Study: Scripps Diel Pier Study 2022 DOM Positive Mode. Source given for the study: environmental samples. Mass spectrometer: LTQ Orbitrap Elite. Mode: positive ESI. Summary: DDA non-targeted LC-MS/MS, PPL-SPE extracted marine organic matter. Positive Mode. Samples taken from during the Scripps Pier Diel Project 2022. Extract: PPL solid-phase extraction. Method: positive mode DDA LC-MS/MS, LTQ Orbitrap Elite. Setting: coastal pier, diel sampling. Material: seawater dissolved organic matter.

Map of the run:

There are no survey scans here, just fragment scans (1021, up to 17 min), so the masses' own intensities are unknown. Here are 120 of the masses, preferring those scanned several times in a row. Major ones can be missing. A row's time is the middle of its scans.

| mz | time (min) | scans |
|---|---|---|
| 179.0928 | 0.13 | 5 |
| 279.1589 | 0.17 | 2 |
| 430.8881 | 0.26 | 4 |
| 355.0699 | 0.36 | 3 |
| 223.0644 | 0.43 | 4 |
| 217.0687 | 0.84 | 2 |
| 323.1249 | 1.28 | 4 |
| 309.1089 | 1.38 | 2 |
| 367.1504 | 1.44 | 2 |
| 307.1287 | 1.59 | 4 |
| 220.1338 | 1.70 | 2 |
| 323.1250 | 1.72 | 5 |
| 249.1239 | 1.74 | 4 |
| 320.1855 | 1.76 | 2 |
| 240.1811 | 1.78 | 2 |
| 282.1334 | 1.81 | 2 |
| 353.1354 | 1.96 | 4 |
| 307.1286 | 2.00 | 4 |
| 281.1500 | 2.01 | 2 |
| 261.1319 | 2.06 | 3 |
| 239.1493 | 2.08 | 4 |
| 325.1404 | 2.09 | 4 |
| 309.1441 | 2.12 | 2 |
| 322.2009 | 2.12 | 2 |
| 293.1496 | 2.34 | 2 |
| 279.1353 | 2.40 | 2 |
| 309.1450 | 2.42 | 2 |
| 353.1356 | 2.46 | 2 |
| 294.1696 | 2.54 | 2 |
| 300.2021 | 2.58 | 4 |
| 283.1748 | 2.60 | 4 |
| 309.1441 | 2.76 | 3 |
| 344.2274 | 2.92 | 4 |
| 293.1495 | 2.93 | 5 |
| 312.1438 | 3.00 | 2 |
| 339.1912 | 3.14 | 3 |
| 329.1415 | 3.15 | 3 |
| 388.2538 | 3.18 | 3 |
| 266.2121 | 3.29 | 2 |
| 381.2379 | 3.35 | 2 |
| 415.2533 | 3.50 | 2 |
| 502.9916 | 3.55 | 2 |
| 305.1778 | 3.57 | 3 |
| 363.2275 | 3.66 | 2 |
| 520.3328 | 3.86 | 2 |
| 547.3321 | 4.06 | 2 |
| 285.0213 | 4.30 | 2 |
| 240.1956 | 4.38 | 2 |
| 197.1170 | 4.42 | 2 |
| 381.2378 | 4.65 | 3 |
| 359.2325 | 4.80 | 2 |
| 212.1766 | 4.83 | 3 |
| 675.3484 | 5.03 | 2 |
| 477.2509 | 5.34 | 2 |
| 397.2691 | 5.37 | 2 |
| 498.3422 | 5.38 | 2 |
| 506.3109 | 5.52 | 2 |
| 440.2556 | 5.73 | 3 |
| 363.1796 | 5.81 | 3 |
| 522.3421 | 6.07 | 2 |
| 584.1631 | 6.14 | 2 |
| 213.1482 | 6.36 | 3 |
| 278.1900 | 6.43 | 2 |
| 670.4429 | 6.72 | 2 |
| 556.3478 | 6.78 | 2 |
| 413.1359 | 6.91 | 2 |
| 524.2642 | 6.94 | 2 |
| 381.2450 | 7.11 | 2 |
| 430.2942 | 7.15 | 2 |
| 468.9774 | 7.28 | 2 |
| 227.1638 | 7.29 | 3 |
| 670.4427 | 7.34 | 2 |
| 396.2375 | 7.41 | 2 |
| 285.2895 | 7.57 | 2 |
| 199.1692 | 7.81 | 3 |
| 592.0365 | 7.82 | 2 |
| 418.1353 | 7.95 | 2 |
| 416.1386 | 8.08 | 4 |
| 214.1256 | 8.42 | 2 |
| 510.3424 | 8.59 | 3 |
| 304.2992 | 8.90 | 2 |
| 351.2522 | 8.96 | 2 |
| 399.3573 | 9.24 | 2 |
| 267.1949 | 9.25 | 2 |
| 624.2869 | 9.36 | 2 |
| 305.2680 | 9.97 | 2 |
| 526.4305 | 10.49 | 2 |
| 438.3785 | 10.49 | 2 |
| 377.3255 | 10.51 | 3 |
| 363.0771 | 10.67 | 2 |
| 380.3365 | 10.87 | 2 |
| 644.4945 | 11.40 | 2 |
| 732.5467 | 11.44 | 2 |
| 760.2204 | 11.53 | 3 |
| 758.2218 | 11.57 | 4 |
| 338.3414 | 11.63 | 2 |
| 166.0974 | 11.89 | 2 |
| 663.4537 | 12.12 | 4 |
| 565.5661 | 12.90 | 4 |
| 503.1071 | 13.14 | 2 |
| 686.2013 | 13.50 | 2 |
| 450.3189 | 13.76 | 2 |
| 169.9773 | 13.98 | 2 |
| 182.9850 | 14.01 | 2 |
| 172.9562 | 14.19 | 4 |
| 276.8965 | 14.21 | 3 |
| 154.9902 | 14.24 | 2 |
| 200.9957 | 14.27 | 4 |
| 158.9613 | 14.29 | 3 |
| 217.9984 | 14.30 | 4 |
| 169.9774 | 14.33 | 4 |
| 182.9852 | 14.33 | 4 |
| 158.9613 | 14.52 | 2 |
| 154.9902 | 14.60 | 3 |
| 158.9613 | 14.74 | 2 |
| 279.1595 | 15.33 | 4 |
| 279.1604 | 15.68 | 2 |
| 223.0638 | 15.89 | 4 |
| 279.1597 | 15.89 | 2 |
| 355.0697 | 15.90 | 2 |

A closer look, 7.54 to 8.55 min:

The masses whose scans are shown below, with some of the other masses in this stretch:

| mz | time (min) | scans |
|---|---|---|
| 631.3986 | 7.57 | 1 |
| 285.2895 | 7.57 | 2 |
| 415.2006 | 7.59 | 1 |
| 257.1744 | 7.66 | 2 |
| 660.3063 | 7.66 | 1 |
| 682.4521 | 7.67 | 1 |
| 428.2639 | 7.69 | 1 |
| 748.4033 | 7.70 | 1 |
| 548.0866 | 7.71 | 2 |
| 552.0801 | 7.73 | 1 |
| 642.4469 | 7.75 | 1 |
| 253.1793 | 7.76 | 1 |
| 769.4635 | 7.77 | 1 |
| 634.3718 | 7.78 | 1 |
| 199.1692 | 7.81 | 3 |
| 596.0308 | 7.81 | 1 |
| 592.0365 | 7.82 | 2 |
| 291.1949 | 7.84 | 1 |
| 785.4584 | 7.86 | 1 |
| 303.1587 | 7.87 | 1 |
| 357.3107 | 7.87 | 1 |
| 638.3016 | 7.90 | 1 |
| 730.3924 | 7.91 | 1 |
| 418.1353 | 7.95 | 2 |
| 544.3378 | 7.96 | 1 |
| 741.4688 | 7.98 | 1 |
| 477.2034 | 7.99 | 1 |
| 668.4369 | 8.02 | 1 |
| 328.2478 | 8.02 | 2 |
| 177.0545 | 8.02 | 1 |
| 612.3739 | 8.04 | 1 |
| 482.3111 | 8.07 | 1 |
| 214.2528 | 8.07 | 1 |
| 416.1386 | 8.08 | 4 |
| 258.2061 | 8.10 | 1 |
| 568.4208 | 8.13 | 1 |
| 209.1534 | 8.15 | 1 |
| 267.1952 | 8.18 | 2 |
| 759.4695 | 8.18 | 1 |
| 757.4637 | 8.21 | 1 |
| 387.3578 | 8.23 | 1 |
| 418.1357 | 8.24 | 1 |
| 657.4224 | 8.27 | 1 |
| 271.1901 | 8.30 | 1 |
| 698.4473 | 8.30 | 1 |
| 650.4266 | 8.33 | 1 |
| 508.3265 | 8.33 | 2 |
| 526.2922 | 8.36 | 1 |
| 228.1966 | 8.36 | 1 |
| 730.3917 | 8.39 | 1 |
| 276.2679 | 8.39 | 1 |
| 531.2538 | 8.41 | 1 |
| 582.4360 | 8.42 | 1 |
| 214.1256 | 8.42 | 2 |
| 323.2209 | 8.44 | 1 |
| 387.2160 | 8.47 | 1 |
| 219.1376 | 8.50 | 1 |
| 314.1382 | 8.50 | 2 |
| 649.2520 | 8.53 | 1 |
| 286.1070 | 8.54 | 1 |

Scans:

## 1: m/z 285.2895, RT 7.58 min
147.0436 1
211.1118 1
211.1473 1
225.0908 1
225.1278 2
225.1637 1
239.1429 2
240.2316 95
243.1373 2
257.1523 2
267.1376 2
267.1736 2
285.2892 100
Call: Precursor loses C2H7N to 240.2316. [M+H]+ of C17H36N2O; a weak lead is N-[3-(Dimethylamino)propyl]dodecanamide, CCCCCCCCCCCC(=O)NCCCN(C)C or something close to it. Likely class: Fatty Acyls.

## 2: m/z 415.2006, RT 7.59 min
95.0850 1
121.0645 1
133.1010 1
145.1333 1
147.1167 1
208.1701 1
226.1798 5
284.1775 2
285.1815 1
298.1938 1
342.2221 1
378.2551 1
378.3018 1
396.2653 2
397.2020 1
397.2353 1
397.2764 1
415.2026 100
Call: Low-mass fragments fit 147.1167 C11H15+, 145.1333 C7H17N2O+, 133.1010 C10H13+, 121.0645 C8H9O+, 95.0850 C7H11+.

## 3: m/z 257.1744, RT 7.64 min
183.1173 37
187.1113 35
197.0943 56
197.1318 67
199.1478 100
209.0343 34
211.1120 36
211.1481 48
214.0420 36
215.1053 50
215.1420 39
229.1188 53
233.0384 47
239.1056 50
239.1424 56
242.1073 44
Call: Ion formula probably C14H25O4+. The call may need more than this one scan.

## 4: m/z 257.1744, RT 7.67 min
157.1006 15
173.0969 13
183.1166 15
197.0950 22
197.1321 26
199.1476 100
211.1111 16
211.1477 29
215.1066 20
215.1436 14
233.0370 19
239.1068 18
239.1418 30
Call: Ion formula probably C14H25O4+. The call may need more than this one scan.

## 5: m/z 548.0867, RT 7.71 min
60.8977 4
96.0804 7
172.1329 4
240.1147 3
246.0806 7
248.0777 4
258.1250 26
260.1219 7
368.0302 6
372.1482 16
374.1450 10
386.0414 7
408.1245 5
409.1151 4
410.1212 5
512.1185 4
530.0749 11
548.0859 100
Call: Precursor loses H2O to 530.0749. Low-mass fragments fit 172.1329 C9H18NO2+, 96.0804 C6H10N+.

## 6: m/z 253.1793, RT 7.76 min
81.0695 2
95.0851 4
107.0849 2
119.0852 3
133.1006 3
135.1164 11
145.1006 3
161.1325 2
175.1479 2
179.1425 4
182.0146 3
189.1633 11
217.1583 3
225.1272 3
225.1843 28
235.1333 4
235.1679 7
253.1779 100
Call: Fragments: 225.1843 C14H25O2+, 189.1633 C14H21+, 135.1164 C10H15+. The ion is C15H25O3+.

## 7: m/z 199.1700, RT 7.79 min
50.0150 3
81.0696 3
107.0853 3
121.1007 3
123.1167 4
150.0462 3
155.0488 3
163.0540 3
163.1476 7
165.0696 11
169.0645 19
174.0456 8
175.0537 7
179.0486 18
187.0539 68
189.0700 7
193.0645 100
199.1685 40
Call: Not annotated.

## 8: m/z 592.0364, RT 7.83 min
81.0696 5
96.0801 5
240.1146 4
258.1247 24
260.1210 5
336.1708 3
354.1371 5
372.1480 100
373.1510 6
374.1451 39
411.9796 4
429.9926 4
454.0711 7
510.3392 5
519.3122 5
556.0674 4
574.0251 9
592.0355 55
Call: Low-mass fragments fit 96.0801 C6H10N+, 81.0696 C6H9+.

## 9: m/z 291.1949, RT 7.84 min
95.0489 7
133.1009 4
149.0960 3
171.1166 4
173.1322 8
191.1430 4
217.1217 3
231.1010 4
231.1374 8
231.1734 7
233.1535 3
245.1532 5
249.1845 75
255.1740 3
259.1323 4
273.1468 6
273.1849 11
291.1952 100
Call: Fragment formulas: 249.1845 C16H25O2+, 245.1532 C16H21O2+, 231.1734 C16H23O+, 231.1374 C15H19O2+, 173.1322 C13H17+, 95.0489 C6H7O+. The ion is C18H27O3+.

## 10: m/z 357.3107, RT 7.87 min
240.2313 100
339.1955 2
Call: The ion is C20H41N2O3+.
Chance of each structure for C20H41N2O3 [M]+: CCCCCCCCCCCC(=O)NCCC[N+](C)(C)CC(=O)OC, p=0.11; not listed, p=0.89

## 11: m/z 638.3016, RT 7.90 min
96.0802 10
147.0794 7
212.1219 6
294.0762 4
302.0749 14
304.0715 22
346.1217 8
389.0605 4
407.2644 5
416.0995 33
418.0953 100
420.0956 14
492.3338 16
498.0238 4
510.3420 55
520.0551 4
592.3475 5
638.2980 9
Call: Low-mass fragments fit 147.0794 C10H11O+, 96.0802 C6H10N+.

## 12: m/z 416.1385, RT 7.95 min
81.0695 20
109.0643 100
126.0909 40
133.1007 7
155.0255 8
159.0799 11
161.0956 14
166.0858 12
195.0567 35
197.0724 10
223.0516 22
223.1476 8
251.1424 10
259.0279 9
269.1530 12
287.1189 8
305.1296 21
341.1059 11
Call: Precursor loses C2H5NO2 to 341.1059. Peaks explained: 305.1296 C18H22ClO2+, 223.0516 C12H12ClO2+, 195.0567 C11H12ClO+, 126.0909 C7H12NO+, 109.0643 C7H9O+, 81.0695 C6H9+. Ion formula probably C20H28Cl2NO4+.

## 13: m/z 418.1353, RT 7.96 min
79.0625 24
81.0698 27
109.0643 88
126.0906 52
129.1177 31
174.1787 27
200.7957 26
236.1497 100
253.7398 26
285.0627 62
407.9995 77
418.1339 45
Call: Low-mass fragments fit 126.0906 C7H12NO+, 109.0643 C7H9O+, 81.0698 C6H9+.

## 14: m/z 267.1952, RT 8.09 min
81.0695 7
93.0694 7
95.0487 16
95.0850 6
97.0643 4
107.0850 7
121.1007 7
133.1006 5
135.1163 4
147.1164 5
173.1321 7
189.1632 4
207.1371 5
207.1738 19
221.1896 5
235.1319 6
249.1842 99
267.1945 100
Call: Fragment formulas: 249.1842 C16H25O2+, 207.1738 C14H23O+, 121.1007 C9H13+, 107.0850 C8H11+, 95.0487 C6H7O+, 93.0694 C7H9+. Ion C16H27O3+, likely [M+H]+ of C16H26O3; structure open.

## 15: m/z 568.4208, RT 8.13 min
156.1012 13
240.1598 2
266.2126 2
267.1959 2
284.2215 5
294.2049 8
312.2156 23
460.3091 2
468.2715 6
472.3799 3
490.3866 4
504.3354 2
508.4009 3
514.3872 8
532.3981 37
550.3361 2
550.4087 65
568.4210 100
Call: Fragment formulas: 550.4087 C32H56NO6+, 532.3981 C32H54NO5+, 312.2156 C17H30NO4+, 156.1012 C8H14NO2+. Ion formula probably C32H58NO7+.

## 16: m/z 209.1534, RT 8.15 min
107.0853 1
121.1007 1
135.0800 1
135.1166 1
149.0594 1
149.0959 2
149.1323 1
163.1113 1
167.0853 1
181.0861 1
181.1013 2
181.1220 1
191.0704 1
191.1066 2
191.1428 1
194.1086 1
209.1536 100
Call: Precursor loses H2O to 191.1428, C2H4 to 181.1220, C2H6O to 163.1113, C2H4O2 to 149.1323. Assigned product ions: 191.1428 C13H19O+, 163.1113 C11H15O+, 149.1323 C11H17+, 149.0959 C10H13O+, 135.1166 C10H15+, 135.0800 C9H11O+. Ion C13H21O2+, likely [M+H]+ of C13H20O2; structure open.

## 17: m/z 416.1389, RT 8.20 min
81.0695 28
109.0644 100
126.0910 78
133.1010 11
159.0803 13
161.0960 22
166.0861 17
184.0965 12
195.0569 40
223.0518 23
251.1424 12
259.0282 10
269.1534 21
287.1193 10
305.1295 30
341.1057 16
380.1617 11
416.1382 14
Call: Precursor loses HCl to 380.1617, C2H5NO2 to 341.1057. Peaks explained: 305.1295 C18H22ClO2+, 223.0518 C12H12ClO2+, 195.0569 C11H12ClO+, 126.0910 C7H12NO+, 109.0644 C7H9O+, 81.0695 C6H9+. Ion formula probably C20H28Cl2NO4+.

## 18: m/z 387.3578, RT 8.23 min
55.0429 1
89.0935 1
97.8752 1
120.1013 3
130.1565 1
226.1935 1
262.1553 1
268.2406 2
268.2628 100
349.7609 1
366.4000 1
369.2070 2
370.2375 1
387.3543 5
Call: Candidate ion formulas, none certain: C22H47N2O3+, score 0.51. Top candidate: [M+H]+ of C22H46N2O3.

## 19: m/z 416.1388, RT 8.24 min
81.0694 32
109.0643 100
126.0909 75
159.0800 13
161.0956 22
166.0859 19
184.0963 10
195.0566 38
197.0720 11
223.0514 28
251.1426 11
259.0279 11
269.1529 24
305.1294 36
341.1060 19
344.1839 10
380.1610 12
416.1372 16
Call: Precursor loses HCl to 380.1610, C2H5NO2 to 341.1060. Ion formula probably C20H28Cl2NO4+.

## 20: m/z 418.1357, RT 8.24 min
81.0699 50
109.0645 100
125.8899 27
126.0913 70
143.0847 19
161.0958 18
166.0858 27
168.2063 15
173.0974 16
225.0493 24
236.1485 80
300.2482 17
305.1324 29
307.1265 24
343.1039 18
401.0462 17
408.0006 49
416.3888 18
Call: Precursor loses C2H5NO2 to 343.1039. Low-mass fragments fit 166.0858 C9H12NO2+, 143.0847 C11H11+, 126.0913 C7H12NO+, 109.0645 C7H9O+, 81.0699 C6H9+.

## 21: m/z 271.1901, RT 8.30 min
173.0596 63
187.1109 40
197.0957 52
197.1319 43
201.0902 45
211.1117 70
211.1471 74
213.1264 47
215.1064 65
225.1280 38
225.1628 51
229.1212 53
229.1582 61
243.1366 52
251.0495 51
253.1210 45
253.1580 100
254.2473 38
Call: Ion formula probably C15H27O4+. The call may need more than this one scan.

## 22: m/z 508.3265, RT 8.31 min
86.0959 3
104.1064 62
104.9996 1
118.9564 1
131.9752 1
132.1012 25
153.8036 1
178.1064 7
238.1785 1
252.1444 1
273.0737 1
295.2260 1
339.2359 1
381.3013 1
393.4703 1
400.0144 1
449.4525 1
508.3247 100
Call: Assigned ions: 132.1012 C6H14NO2+, 104.1064 C5H14NO+. Likely CCC=CCC=CCC=CCC=CCC=CCC(=O)OCC(O)COC(OCC[N+](C)(C)C)C(=O)[O-] or a close isomer (C28H45NO7, [M+H]+).

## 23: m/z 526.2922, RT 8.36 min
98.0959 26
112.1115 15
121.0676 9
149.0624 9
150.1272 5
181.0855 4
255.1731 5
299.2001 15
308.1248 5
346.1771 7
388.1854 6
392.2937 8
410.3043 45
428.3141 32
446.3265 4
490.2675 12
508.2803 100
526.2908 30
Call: Precursor loses H2O to 508.2803, H3PO4 to 428.3141. Assigned product ions: 508.2803 C27H43NO6P+, 428.3141 C27H42NO3+, 346.1771 C16H29NO5P+, 299.2001 C20H27O2+, 112.1115 C7H14N+, 98.0959 C6H12N+. Ion C27H45NO7P+, likely [M+H]+ of C27H44NO7P; structure open.

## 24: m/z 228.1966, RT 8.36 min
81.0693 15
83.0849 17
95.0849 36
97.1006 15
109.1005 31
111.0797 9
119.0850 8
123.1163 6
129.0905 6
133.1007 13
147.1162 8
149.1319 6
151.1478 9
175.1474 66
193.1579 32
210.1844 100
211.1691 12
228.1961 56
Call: Ion C13H26NO2+, likely [M+H]+ of C13H25NO2; structure open. Likely class: Fatty Acyls.
Chance of each structure for C13H25NO2 [M+H]+: 13-aminotridec-8-enoic acid, NCCCCC=CCCCCCCC(=O)O, p=0.39; not listed, p=0.61

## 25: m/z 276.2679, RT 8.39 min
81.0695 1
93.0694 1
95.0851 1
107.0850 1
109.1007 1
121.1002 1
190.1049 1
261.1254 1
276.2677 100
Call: Fragment formulas: 121.1002 C9H13+, 95.0851 C7H11+, 93.0694 C7H9+. The ion is C19H34N+.

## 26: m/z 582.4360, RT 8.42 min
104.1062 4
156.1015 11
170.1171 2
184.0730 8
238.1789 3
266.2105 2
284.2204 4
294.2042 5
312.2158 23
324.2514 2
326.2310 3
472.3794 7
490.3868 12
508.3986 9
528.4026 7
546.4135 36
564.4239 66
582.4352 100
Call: Fragments: 564.4239 C33H58NO6+, 546.4135 C33H56NO5+, 312.2158 C17H30NO4+. Ion formula probably C33H60NO7+.

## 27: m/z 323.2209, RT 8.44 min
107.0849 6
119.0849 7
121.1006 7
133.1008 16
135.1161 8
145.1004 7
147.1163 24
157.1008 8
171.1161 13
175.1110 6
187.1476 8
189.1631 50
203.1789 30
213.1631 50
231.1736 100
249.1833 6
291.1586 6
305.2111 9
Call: Fragment formulas: 231.1736 C16H23O+, 189.1631 C14H21+. The ion is C19H31O4+.

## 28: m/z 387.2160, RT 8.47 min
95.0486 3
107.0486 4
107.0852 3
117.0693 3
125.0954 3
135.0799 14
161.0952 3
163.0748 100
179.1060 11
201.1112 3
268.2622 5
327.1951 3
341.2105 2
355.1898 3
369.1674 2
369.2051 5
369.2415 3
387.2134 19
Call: Fragments: 179.1060 C11H15O2+, 163.0748 C10H11O2+, 135.0799 C9H11O+. The ion is C23H31O5+.

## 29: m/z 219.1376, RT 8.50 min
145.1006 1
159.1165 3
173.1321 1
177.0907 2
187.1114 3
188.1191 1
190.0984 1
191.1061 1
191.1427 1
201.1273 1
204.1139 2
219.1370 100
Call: Assigned ions: 191.1427 C13H19O+, 187.1114 C13H15O+, 177.0907 C11H13O2+, 159.1165 C12H15+. The ion is C14H19O2+.

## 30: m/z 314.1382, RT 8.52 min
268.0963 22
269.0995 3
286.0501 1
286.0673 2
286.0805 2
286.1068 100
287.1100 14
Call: Peaks explained: 286.1068 C16H16NO4+, 268.0963 C16H14NO3+. Coumarin 314, CCOC(=O)c1cc2cc3c4c(c2oc1=O)CCCN4CCC3; C18H19NO4, [M+H]+. No standard was run.
Chance of each structure for C18H19NO4 [M+H]+: Coumarin 314, CCOC(=O)c1cc2cc3c4c(c2oc1=O)CCCN4CCC3, p=0.90; not listed, p=0.10

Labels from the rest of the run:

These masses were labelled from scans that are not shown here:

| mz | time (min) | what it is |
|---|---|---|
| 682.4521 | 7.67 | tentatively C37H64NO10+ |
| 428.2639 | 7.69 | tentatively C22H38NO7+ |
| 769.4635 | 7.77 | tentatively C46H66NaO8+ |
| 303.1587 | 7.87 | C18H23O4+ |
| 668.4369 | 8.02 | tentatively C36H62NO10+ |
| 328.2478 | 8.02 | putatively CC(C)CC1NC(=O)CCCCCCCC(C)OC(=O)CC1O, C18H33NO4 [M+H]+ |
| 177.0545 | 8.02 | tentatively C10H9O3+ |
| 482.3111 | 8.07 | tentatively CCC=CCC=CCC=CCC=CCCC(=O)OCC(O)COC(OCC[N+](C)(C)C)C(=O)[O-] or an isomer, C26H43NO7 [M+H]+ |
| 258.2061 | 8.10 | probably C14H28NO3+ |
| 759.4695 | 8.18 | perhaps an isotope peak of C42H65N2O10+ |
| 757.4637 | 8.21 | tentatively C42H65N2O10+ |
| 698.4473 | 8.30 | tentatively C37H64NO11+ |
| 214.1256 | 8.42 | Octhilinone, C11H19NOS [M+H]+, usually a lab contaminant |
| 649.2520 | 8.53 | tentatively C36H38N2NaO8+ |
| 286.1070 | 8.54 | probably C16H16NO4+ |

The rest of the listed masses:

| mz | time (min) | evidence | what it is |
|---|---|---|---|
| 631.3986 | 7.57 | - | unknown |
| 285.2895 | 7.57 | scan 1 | tentatively N-[3-(Dimethylamino)propyl]dodecanamide or an isomer, C17H36N2O [M+H]+, usually a lab contaminant |
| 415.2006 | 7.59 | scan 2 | unknown |
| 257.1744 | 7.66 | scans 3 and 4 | tentatively C14H25O4+ |
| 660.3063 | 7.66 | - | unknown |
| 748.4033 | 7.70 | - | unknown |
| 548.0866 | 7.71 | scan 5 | unknown |
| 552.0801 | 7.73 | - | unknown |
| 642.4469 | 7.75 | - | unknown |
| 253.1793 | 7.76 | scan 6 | C15H25O3+ |
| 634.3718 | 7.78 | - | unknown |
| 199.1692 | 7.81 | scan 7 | unknown |
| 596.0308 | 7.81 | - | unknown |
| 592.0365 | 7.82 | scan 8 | unknown |
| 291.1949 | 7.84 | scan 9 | C18H27O3+ |
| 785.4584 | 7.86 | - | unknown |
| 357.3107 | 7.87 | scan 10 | C20H41N2O3+ |
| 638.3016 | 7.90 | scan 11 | unknown |
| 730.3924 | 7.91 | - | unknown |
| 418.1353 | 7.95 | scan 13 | unknown |
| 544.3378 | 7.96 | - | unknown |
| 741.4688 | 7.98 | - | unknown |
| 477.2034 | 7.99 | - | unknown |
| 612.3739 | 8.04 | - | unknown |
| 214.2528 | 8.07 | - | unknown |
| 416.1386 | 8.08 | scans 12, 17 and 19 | tentatively C20H28Cl2NO4+ |
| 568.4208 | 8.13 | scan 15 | tentatively C32H58NO7+ |
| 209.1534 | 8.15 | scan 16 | probably C13H20O2 [M+H]+ |
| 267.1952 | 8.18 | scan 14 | probably C16H26O3 [M+H]+ |
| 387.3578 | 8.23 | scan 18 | unknown |
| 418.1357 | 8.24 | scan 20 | unknown |
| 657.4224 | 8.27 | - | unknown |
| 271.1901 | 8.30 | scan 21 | tentatively C15H27O4+ |
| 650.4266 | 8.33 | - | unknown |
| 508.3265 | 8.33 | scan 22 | likely CCC=CCC=CCC=CCC=CCC=CCC(=O)OCC(O)COC(OCC[N+](C)(C)C)C(=O)[O-] or an isomer, C28H45NO7 [M+H]+ |
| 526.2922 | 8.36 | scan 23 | probably C27H44NO7P [M+H]+ |
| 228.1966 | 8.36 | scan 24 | probably C13H25NO2 [M+H]+ |
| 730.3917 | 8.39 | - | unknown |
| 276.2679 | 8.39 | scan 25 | C19H34N+ |
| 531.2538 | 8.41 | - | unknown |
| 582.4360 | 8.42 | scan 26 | tentatively C33H60NO7+ |
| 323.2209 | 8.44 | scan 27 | C19H31O4+ |
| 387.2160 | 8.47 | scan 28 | C23H31O5+ |
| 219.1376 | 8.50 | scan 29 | C14H19O2+ |
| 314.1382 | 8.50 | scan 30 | Coumarin 314, C18H19NO4 [M+H]+, usually a lab contaminant |